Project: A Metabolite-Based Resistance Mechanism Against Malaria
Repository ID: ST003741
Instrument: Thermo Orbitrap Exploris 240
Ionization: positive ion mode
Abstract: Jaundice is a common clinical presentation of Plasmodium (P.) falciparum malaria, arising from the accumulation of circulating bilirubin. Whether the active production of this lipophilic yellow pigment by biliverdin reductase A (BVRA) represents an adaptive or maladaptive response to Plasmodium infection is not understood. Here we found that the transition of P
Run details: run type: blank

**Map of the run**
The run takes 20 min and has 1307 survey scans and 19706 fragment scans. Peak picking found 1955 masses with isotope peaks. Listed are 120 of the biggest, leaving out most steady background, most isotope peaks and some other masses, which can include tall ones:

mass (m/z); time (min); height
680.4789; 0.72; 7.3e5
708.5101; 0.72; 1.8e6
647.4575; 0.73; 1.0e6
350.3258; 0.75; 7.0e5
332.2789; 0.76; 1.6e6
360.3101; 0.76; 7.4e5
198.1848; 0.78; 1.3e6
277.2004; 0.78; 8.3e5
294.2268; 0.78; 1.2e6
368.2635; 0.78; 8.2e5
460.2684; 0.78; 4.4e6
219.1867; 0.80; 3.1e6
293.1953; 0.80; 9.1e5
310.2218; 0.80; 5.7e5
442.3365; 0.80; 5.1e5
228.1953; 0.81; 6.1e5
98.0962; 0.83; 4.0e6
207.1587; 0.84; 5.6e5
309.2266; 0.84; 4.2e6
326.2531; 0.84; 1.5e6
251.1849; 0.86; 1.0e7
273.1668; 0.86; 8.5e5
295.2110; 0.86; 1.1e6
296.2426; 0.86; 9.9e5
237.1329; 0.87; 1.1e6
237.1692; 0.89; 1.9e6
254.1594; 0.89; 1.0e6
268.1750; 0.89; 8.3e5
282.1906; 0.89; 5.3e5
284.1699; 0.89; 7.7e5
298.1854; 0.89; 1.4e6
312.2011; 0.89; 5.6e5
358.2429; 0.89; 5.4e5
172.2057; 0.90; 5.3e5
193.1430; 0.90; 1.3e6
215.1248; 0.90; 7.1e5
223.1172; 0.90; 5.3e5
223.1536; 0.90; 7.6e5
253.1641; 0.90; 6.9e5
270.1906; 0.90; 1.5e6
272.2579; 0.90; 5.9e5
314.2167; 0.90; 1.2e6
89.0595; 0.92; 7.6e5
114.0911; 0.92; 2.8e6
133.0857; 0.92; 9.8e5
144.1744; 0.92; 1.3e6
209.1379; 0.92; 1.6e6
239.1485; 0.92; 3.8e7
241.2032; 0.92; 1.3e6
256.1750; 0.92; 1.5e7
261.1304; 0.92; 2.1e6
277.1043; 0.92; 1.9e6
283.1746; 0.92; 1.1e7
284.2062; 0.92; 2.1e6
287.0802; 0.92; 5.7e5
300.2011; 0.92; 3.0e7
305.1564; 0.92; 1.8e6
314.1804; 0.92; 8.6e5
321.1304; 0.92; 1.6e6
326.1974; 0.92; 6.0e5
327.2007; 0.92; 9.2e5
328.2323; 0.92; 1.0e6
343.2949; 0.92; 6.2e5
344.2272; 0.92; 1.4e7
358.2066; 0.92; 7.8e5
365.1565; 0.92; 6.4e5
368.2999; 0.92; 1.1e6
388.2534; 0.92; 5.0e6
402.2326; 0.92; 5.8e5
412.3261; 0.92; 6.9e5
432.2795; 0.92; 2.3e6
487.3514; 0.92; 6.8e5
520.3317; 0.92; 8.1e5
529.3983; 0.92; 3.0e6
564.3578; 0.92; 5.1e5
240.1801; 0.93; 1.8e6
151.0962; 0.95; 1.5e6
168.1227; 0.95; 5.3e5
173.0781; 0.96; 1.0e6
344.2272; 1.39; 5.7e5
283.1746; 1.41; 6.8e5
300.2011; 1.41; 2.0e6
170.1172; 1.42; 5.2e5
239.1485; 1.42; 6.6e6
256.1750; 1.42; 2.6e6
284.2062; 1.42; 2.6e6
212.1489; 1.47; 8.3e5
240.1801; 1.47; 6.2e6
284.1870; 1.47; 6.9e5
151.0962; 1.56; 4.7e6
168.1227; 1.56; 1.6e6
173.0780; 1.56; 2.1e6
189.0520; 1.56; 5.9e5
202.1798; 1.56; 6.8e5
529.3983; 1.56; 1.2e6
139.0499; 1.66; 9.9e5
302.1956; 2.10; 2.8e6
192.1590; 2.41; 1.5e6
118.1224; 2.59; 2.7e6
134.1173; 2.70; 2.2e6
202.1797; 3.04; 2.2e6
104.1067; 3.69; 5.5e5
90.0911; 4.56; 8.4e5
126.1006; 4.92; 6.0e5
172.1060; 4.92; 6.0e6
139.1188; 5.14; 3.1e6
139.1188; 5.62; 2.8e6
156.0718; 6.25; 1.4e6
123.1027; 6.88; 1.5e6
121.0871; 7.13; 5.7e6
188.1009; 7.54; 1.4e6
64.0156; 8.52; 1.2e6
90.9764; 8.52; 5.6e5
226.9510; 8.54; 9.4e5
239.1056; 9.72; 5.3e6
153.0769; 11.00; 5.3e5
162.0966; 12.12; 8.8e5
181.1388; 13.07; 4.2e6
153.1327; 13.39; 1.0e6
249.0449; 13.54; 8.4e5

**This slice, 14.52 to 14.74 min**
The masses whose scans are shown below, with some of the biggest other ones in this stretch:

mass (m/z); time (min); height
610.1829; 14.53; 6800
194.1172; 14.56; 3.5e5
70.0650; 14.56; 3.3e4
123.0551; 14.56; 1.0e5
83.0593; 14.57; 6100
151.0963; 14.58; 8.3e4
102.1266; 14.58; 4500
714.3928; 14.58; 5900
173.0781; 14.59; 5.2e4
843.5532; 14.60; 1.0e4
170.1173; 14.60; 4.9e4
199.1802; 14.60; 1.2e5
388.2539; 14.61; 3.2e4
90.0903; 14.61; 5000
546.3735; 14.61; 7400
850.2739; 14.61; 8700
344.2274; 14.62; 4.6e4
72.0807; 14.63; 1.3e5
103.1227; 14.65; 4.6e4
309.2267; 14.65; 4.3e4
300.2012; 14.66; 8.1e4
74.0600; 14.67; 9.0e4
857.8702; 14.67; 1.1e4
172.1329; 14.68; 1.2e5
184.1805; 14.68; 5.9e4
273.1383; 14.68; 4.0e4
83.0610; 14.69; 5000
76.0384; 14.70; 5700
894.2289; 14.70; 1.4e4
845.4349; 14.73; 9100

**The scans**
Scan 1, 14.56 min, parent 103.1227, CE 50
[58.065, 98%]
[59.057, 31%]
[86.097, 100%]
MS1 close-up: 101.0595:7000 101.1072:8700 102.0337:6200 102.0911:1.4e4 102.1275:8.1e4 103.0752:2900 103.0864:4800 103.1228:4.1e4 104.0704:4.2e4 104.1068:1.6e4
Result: C5H15N2+; most likely C5H14N2 as [M+H]+. No structure assigned. Confidence 0.89. Likely class: Organonitrogen compounds.
Peak formulas, by exact mass:
86.097 = C5H12N+
58.065 = C3H8N+
Chance of each structure for C5H14N2 [M+H]+:
2-methylbutane-1,1-diamine, CCC(C)C(N)N: 0.18
Dimethylaminopropylamine, CN(C)CCCN: 0.16
(2-amino-2-methylpropyl)-methanidylazanium, [CH2-][NH2+]CC(C)(C)N: 0.14
N-Isopropylethylenediamine, CC(C)NCCN: 0.12
other: 0.40

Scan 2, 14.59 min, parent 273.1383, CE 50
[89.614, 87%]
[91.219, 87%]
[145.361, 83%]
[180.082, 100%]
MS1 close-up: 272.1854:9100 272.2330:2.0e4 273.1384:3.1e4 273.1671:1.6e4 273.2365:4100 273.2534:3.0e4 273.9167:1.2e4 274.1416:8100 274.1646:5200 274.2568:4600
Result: The ion is C19H17N2+. This scan alone may not settle the call. Much of the strong signal is not assigned to this ion. The spectrum may be mixed.

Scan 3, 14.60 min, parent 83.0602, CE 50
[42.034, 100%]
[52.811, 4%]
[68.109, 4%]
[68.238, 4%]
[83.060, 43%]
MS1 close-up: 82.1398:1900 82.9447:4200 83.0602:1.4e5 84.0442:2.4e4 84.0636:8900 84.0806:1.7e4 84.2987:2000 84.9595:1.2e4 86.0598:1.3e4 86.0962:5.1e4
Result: The ion is C4H7N2+. This scan alone may not settle the call. Confidence 0.98.
Peak formulas, by exact mass:
83.060 = C4H7N2+ (precursor)
42.034 = C2H4N+

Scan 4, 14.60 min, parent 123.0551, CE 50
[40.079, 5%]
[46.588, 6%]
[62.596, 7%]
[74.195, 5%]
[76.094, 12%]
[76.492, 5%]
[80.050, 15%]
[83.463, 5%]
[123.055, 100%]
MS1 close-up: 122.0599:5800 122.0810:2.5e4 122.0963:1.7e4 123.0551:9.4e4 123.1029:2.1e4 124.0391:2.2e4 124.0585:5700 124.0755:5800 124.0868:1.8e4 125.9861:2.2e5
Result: The ion is C6H7N2O+. This scan alone may not settle the call.

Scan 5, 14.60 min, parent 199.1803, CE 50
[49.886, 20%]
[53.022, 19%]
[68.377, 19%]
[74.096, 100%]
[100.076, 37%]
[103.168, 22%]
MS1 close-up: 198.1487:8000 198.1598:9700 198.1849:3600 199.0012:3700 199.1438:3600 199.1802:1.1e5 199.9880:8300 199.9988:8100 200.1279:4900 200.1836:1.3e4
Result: C11H23N2O+; most likely C11H22N2O as [M+H]+. No structure assigned. Confidence 0.76. Likely class: Organic carbonic acids and derivatives.
Peak formulas, by exact mass:
100.076 = C5H10NO+
74.096 = C4H12N+
Chance of each structure for C11H22N2O [M+H]+:
3-cyclohexyl-1,1-diethylurea, CCN(CC)C(=O)NC1CCCCC1: 0.34
other: 0.66

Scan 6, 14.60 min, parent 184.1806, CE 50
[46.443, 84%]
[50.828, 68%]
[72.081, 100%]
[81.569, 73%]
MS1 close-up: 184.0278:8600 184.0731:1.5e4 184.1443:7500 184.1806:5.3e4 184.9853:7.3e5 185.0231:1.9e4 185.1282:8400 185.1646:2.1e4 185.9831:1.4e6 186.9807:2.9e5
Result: The ion is C10H22N3+. This scan alone may not settle the call. Much of the strong signal is not assigned to this ion. The spectrum may be mixed.

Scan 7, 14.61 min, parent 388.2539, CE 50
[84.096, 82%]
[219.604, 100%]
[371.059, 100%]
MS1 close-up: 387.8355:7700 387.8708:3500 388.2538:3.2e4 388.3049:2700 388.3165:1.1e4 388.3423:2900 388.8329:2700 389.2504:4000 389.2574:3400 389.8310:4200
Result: Ion formula probably C16H38NO9+. This scan alone may not settle the call. Much of the strong signal is not assigned to this ion.

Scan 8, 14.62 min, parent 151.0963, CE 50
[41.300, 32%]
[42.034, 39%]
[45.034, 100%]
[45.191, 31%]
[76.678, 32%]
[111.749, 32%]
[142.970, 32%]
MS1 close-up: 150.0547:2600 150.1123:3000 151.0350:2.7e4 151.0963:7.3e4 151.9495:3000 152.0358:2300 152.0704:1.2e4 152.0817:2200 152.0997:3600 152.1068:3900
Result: The ion is C6H15O4+. Much of the strong signal is not assigned to this ion.

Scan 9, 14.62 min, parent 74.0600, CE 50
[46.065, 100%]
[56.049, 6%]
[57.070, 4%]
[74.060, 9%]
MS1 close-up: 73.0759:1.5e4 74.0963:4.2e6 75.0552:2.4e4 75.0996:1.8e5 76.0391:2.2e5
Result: C3H8NO+; most likely C3H7NO as [M+H]+. No structure assigned. Confidence 0.98. The spectrum may be mixed.
Peak formulas, by exact mass:
74.060 = C3H8NO+ (precursor)
56.049 = C3H6N+
46.065 = C2H8N+
Chance of each structure for C3H7NO [M+H]+:
Dimethylformamide, CN(C)C=O: 0.49
N-Methylacetamide, CNC(C)=O: 0.11
other: 0.40

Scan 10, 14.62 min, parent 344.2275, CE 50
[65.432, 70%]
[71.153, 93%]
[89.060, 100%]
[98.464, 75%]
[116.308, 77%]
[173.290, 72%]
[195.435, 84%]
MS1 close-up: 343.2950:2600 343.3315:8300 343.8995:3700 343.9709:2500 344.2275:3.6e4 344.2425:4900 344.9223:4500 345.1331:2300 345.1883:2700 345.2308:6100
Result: Ion formula probably C14H34NO8+. This scan alone may not settle the call. Much of the strong signal is not assigned to this ion.

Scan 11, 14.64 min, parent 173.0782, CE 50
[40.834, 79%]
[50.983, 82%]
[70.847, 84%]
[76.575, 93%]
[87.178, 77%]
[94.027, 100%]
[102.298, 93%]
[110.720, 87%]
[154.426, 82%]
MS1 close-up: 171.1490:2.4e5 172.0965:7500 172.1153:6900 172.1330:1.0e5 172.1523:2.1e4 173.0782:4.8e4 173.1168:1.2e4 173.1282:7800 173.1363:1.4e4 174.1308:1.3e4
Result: The ion is C6H14NaO4+. This ion alone may not settle the call. Much of the strong signal is not assigned to this ion.

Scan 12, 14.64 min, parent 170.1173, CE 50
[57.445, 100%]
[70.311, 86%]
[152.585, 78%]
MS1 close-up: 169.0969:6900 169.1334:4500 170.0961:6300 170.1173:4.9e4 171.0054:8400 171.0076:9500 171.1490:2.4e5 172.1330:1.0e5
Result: The ion is C9H16NO2+. This scan alone may not settle the call. Much of the strong signal is not assigned to this ion.

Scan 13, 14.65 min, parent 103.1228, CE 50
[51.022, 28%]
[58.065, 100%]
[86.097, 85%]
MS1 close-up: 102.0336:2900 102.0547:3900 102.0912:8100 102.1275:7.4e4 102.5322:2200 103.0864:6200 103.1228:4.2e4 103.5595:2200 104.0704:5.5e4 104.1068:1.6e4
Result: C5H15N2+; most likely C5H14N2 as [M+H]+. No structure assigned. Confidence 0.90. Likely class: Organonitrogen compounds.
Peak formulas, by exact mass:
86.097 = C5H12N+
58.065 = C3H8N+
Chance of each structure for C5H14N2 [M+H]+:
2-methylbutane-1,1-diamine, CCC(C)C(N)N: 0.26
Dimethylaminopropylamine, CN(C)CCCN: 0.18
N-Isopropylethylenediamine, CC(C)NCCN: 0.12
Cadaverine, NCCCCCN: 0.04
other: 0.40

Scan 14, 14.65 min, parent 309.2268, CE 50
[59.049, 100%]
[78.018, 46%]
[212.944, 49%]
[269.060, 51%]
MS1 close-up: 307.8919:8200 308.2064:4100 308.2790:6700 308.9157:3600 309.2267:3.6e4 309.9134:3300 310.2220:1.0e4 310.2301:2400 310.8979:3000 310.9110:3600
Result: Ion formula probably C15H33O6+. This scan alone may not settle the call. Much of the strong signal is not assigned to this ion.

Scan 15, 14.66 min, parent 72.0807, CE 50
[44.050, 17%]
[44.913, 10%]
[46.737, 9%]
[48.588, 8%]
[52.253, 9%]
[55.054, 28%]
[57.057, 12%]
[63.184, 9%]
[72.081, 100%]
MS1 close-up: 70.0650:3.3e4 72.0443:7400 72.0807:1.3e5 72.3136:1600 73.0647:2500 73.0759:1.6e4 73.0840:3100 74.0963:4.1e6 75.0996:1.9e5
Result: C4H10N+; most likely C4H9N as [M+H]+. No structure assigned. Confidence 0.84.
Peak formulas, by exact mass:
72.081 = C4H10N+ (precursor)
55.054 = C4H7+
44.050 = C2H6N+
Chance of each structure for C4H9N [M+H]+:
Pyrrolidine, C1CCNC1: 0.19
butan-2-imine, CCC(C)=N: 0.06
2,3-dimethylaziridine, CC1NC1C: 0.05
butan-1-imine, CCCC=N: 0.04
other: 0.66

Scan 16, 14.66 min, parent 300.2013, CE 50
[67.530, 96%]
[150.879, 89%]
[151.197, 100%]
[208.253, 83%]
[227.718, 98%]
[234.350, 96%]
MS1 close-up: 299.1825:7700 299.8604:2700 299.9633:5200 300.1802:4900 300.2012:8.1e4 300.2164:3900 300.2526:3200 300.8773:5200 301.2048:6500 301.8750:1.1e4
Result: Ion formula probably C12H30NO7+. This ion alone may not settle the call. Much of the strong signal is not assigned to this ion.

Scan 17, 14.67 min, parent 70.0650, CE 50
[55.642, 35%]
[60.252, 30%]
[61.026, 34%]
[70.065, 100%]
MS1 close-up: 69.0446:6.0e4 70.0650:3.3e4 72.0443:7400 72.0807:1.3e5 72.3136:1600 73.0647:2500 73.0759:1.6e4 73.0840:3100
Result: The ion is C4H8N+. Possibly formed in the source.

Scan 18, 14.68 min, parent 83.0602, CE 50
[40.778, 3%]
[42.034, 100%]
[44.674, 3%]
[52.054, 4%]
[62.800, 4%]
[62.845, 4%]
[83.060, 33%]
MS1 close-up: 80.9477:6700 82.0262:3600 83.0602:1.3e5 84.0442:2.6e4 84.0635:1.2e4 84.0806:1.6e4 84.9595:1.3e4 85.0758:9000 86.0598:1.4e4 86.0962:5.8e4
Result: The ion is C4H7N2+. This scan alone may not settle the call. Confidence 0.97.
Peak formulas, by exact mass:
83.060 = C4H7N2+ (precursor)
42.034 = C2H4N+

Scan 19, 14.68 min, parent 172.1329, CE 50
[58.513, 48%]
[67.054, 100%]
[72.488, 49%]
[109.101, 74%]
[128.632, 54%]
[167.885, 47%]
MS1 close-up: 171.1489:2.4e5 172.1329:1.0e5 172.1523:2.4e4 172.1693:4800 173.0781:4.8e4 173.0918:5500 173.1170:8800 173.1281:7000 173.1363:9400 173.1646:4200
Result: The ion is C9H18NO2+. Much of the strong signal is not assigned to this ion.

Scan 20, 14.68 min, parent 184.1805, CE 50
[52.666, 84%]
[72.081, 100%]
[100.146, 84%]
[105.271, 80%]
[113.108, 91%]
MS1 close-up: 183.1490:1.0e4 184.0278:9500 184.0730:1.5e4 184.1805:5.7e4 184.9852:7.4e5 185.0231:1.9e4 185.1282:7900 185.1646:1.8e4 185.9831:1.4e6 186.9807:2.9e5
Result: The ion is C10H22N3+. Much of the strong signal is not assigned to this ion.

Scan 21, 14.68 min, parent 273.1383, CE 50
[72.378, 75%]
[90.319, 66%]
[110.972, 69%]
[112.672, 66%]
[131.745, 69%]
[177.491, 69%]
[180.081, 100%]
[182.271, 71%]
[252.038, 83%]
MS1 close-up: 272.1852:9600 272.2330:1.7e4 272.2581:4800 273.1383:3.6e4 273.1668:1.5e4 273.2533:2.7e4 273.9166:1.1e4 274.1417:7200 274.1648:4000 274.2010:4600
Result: The ion is C19H17N2+. This scan alone may not settle the call. Much of the strong signal is not assigned to this ion. The spectrum may be mixed.

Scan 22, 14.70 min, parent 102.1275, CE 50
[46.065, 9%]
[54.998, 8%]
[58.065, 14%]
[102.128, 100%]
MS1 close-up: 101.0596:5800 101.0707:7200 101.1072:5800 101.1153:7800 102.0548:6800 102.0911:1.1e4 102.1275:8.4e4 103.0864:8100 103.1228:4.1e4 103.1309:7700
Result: C6H16N+; most likely C6H15N as [M+H]+. No structure assigned. Confidence 0.73. Likely class: Organonitrogen compounds.
Peak formulas, by exact mass:
102.128 = C6H16N+ (precursor)
58.065 = C3H8N+
46.065 = C2H8N+
Chance of each structure for C6H15N [M+H]+:
Triethylamine, CCN(CC)CC: 0.25
1,3-Dimethylbutylamine, CC(C)CC(C)N: 0.17
hexylamine, CCCCCCN: 0.09
other: 0.49

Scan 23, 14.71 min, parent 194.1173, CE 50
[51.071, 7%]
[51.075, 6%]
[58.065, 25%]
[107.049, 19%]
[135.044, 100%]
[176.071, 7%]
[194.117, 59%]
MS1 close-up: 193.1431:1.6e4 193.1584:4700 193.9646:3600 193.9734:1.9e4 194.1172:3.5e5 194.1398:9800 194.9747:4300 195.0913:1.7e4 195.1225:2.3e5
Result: Losses from the precursor: C3H9N to 135.044.

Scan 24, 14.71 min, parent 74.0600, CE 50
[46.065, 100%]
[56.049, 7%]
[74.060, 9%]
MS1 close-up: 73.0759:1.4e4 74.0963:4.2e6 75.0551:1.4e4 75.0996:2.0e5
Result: [M+H]+ of C3H7NO; best candidate, uncertain: Dimethylformamide, CN(C)C=O. Confidence 0.53. The spectrum may be mixed.
Peak formulas, by exact mass:
74.060 = C3H8NO+ (precursor)
56.049 = C3H6N+
46.065 = C2H8N+
Chance of each structure for C3H7NO [M+H]+:
Dimethylformamide, CN(C)C=O: 0.53
N-Methylacetamide, CNC(C)=O: 0.13
Aminoacetone, CC(=O)CN: 0.04
Propanamide, CCC(N)=O: 0.03
other: 0.27

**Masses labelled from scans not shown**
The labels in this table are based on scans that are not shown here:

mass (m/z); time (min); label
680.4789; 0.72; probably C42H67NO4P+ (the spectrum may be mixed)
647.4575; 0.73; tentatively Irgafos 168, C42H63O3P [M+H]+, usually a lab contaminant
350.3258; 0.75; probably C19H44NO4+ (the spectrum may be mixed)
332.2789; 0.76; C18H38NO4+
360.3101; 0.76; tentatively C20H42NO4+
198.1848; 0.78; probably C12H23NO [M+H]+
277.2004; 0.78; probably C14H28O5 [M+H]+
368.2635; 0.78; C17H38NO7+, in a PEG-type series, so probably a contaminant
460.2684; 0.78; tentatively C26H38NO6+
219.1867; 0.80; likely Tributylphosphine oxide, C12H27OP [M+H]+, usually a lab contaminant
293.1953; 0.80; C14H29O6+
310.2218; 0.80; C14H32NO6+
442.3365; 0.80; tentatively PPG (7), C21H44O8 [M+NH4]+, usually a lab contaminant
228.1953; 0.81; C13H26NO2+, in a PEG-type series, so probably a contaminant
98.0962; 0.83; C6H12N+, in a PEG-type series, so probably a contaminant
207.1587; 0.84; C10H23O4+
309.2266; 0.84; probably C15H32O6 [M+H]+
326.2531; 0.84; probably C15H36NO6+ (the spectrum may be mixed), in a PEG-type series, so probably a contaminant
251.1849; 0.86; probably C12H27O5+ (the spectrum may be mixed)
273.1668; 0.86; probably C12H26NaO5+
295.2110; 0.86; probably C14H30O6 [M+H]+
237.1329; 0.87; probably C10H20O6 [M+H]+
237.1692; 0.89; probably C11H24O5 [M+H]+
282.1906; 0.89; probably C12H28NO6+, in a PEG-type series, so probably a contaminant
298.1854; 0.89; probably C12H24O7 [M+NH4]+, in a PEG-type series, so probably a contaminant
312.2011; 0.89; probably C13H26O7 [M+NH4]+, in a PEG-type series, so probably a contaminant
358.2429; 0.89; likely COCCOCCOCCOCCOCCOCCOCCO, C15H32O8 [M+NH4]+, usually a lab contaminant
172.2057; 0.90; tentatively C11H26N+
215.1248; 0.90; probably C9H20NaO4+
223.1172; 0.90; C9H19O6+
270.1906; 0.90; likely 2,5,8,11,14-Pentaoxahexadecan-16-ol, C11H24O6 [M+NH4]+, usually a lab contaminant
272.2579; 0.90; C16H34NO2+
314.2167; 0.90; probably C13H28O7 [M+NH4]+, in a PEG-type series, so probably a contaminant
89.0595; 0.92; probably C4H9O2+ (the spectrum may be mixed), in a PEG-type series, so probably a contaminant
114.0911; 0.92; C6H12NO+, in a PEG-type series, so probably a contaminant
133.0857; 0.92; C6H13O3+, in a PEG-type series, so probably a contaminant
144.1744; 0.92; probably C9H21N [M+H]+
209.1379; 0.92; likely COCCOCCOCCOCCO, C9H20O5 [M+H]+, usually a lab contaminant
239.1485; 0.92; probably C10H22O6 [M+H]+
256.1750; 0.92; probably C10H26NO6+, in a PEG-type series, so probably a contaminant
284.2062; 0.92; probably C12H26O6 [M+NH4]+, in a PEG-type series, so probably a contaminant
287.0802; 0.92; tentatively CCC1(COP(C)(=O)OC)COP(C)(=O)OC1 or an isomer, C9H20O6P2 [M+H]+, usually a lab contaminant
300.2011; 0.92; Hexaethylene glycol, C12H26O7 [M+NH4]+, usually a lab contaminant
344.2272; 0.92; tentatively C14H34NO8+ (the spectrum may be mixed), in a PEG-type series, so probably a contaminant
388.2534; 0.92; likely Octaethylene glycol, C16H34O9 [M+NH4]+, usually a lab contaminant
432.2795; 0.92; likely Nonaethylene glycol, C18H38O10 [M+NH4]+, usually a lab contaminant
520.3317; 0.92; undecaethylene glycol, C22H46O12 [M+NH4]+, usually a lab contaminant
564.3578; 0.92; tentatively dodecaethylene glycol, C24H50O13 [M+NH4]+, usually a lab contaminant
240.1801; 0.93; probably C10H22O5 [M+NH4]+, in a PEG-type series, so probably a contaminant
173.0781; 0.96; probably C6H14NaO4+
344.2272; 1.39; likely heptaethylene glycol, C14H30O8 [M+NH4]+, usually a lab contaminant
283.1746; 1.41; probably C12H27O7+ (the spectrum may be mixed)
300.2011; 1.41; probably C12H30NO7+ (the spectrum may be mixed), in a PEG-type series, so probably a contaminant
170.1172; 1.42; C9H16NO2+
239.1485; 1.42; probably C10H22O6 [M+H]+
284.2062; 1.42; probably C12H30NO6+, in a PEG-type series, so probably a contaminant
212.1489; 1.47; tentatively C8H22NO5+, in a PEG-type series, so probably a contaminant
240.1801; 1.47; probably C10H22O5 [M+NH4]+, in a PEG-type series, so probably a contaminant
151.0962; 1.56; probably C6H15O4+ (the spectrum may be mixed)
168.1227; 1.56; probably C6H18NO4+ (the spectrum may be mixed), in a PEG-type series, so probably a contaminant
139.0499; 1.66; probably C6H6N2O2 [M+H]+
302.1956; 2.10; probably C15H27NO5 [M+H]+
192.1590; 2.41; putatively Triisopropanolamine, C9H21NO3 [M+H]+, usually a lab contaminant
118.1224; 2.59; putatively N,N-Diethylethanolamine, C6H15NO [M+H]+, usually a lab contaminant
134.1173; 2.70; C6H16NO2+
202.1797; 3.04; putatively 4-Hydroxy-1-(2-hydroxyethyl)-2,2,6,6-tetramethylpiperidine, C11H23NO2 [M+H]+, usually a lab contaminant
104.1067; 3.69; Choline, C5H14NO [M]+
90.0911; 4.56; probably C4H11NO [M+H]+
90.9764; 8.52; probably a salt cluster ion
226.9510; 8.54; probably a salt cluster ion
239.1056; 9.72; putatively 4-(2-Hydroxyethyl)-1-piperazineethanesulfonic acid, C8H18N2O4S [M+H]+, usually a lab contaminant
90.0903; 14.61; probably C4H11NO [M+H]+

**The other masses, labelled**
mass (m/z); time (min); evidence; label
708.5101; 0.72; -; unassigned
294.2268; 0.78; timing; probably [M+NH4]+ of the molecule that gives 277.2004 (C14H28O5)
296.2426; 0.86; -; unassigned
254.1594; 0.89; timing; probably [M+NH4]+ of the molecule that gives 237.1329 (C10H20O6)
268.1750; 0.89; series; probably an ethoxylated polymer, one of a series 44.026 Da apart in neutral mass
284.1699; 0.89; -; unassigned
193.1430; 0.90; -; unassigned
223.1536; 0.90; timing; probably [M+H]+ of the molecule that gives 240.1801 (C10H22O5), in a PEG-type series, so probably a contaminant
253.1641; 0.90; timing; probably [M+H]+ of the molecule that gives 270.1906 (likely 2,5,8,11,14-Pentaoxahexadecan-16-ol), usually a lab contaminant
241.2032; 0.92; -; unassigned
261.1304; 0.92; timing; probably [M+Na]+ of the molecule that gives 239.1485 (C10H22O6)
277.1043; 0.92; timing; probably [M+K]+ of the molecule that gives 239.1485 (C10H22O6)
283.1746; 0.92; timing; probably [M+H]+ of the molecule that gives 300.2011 (Hexaethylene glycol), usually a lab contaminant
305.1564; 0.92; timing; probably [M+Na]+ of the molecule that gives 300.2011 (Hexaethylene glycol), usually a lab contaminant
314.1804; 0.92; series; probably an ethoxylated polymer, one of a series 44.026 Da apart in neutral mass
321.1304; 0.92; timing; probably [M+K]+ of the molecule that gives 300.2011 (Hexaethylene glycol), usually a lab contaminant
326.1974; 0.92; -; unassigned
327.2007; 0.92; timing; probably [M+H]+ of the molecule that gives 344.2272 (tentatively C14H30O8), in a PEG-type series, so probably a contaminant
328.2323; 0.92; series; probably an ethoxylated polymer, one of a series 44.026 Da apart in neutral mass
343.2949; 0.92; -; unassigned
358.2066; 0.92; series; probably an ethoxylated polymer, one of a series 44.026 Da apart in neutral mass
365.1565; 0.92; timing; probably [M+K]+ of the molecule that gives 344.2272 (tentatively C14H30O8), in a PEG-type series, so probably a contaminant
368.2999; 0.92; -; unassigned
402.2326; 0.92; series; probably an ethoxylated polymer, one of a series 44.026 Da apart in neutral mass
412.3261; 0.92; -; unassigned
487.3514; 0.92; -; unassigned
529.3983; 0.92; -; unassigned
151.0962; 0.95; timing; probably [M+H]+ of the molecule that gives 173.0781 (C6H14O4)
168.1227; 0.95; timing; probably [M+NH4]+ of the molecule that gives 173.0781 (C6H14O4)
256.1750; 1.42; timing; probably [M+NH4]+ of the molecule that gives 239.1485 (C10H22O6)
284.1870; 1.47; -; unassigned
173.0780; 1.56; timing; probably [M+Na]+ of the molecule that gives 151.0962 (C6H14O4)
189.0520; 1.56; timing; probably [M+K]+ of the molecule that gives 151.0962 (C6H14O4)
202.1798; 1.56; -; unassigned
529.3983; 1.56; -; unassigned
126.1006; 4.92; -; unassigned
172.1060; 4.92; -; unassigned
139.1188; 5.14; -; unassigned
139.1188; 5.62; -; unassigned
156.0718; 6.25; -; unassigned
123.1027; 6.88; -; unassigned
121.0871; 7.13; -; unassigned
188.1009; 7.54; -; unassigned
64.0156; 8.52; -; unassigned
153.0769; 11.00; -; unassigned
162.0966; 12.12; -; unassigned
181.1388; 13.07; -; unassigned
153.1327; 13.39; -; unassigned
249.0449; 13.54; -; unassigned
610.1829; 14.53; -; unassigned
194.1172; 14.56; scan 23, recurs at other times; unassigned (perhaps background, or a peak's tail)
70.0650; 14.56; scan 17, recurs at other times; probably C4H8N+ (perhaps background, or a peak's tail)
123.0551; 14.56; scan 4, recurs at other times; probably C6H7N2O+ (perhaps background, or a peak's tail)
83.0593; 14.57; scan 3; probably C4H7N2+
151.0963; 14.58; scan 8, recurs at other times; probably C6H15O4+ (the spectrum may be mixed) (perhaps background, or a peak's tail)
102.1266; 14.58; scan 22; probably C6H15N [M+H]+
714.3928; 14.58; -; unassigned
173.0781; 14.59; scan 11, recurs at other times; probably C6H14NaO4+ (the spectrum may be mixed) (perhaps background, or a peak's tail)
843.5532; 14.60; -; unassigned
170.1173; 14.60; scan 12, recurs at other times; probably C9H16NO2+ (the spectrum may be mixed) (perhaps background, or a peak's tail)
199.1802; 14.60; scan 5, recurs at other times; probably C11H22N2O [M+H]+ (perhaps background, or a peak's tail)
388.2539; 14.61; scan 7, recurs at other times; tentatively C16H38NO9+ (the spectrum may be mixed) (perhaps background, or a peak's tail)
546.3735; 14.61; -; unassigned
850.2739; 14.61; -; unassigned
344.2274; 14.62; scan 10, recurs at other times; tentatively C14H34NO8+ (the spectrum may be mixed) (perhaps background, or a peak's tail)
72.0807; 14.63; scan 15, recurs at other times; probably C4H9N [M+H]+ (perhaps background, or a peak's tail)
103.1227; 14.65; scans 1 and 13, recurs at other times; probably C5H14N2 [M+H]+ (perhaps background, or a peak's tail)
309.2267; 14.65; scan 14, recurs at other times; tentatively C15H33O6+ (the spectrum may be mixed) (perhaps background, or a peak's tail)
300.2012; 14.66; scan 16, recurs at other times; tentatively C12H30NO7+ (the spectrum may be mixed) (perhaps background, or a peak's tail)
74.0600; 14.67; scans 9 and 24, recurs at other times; tentatively Dimethylformamide, C3H7NO [M+H]+ (the spectrum may be mixed), usually a lab contaminant (perhaps background, or a peak's tail)
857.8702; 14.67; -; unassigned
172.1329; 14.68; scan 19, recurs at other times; probably C9H18NO2+ (the spectrum may be mixed) (perhaps background, or a peak's tail)
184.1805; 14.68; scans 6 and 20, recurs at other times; probably C10H22N3+ (the spectrum may be mixed) (perhaps background, or a peak's tail)
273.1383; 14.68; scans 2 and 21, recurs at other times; probably C19H17N2+ (the spectrum may be mixed) (perhaps background, or a peak's tail)
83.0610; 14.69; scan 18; probably C4H7N2+
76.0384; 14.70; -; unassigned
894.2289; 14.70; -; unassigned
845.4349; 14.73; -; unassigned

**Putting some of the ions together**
- At 0.78 min, 2 masses probably come from one molecule, C14H28O5: 277.2004 [M+H]+ and 294.2268 [M+NH4]+.
- At 0.87 min, 2 masses probably come from one molecule, C10H20O6: 237.1329 [M+H]+ and 254.1594 [M+NH4]+.
- At 0.90 min, 2 masses probably come from one molecule, likely 2,5,8,11,14-Pentaoxahexadecan-16-ol (C11H24O6), usually a lab contaminant: 270.1906 [M+NH4]+ and 253.1641 [M+H]+.
- At 0.92 min, 4 masses probably come from one molecule, Hexaethylene glycol (C12H26O7), usually a lab contaminant: 300.2011 [M+NH4]+, 283.1746 [M+H]+, 305.1564 [M+Na]+ and 321.1304 [M+K]+.
- At 0.92 min, 3 masses probably come from one molecule, C10H22O6: 239.1485 [M+H]+, 261.1304 [M+Na]+ and 277.1043 [M+K]+.
- At 0.92 min, 3 masses probably come from one molecule, C14H30O8, in a PEG-type series, so probably a contaminant: 344.2272 [M+NH4]+, 327.2007 [M+H]+ and 365.1565 [M+K]+.
- At 0.93 min, 2 masses probably come from one molecule, C10H22O5, in a PEG-type series, so probably a contaminant: 240.1801 [M+NH4]+ and 223.1536 [M+H]+.
- At 0.96 min, 3 masses probably come from one molecule, C6H14O4: 173.0781 [M+Na]+, 151.0962 [M+H]+ and 168.1227 [M+NH4]+.
- At 1.42 min, 2 masses probably come from one molecule, C10H22O6: 239.1485 [M+H]+ and 256.1750 [M+NH4]+.
- At 1.56 min, 3 masses probably come from one molecule, C6H14O4: 151.0962 [M+H]+, 173.0780 [M+Na]+ and 189.0520 [M+K]+.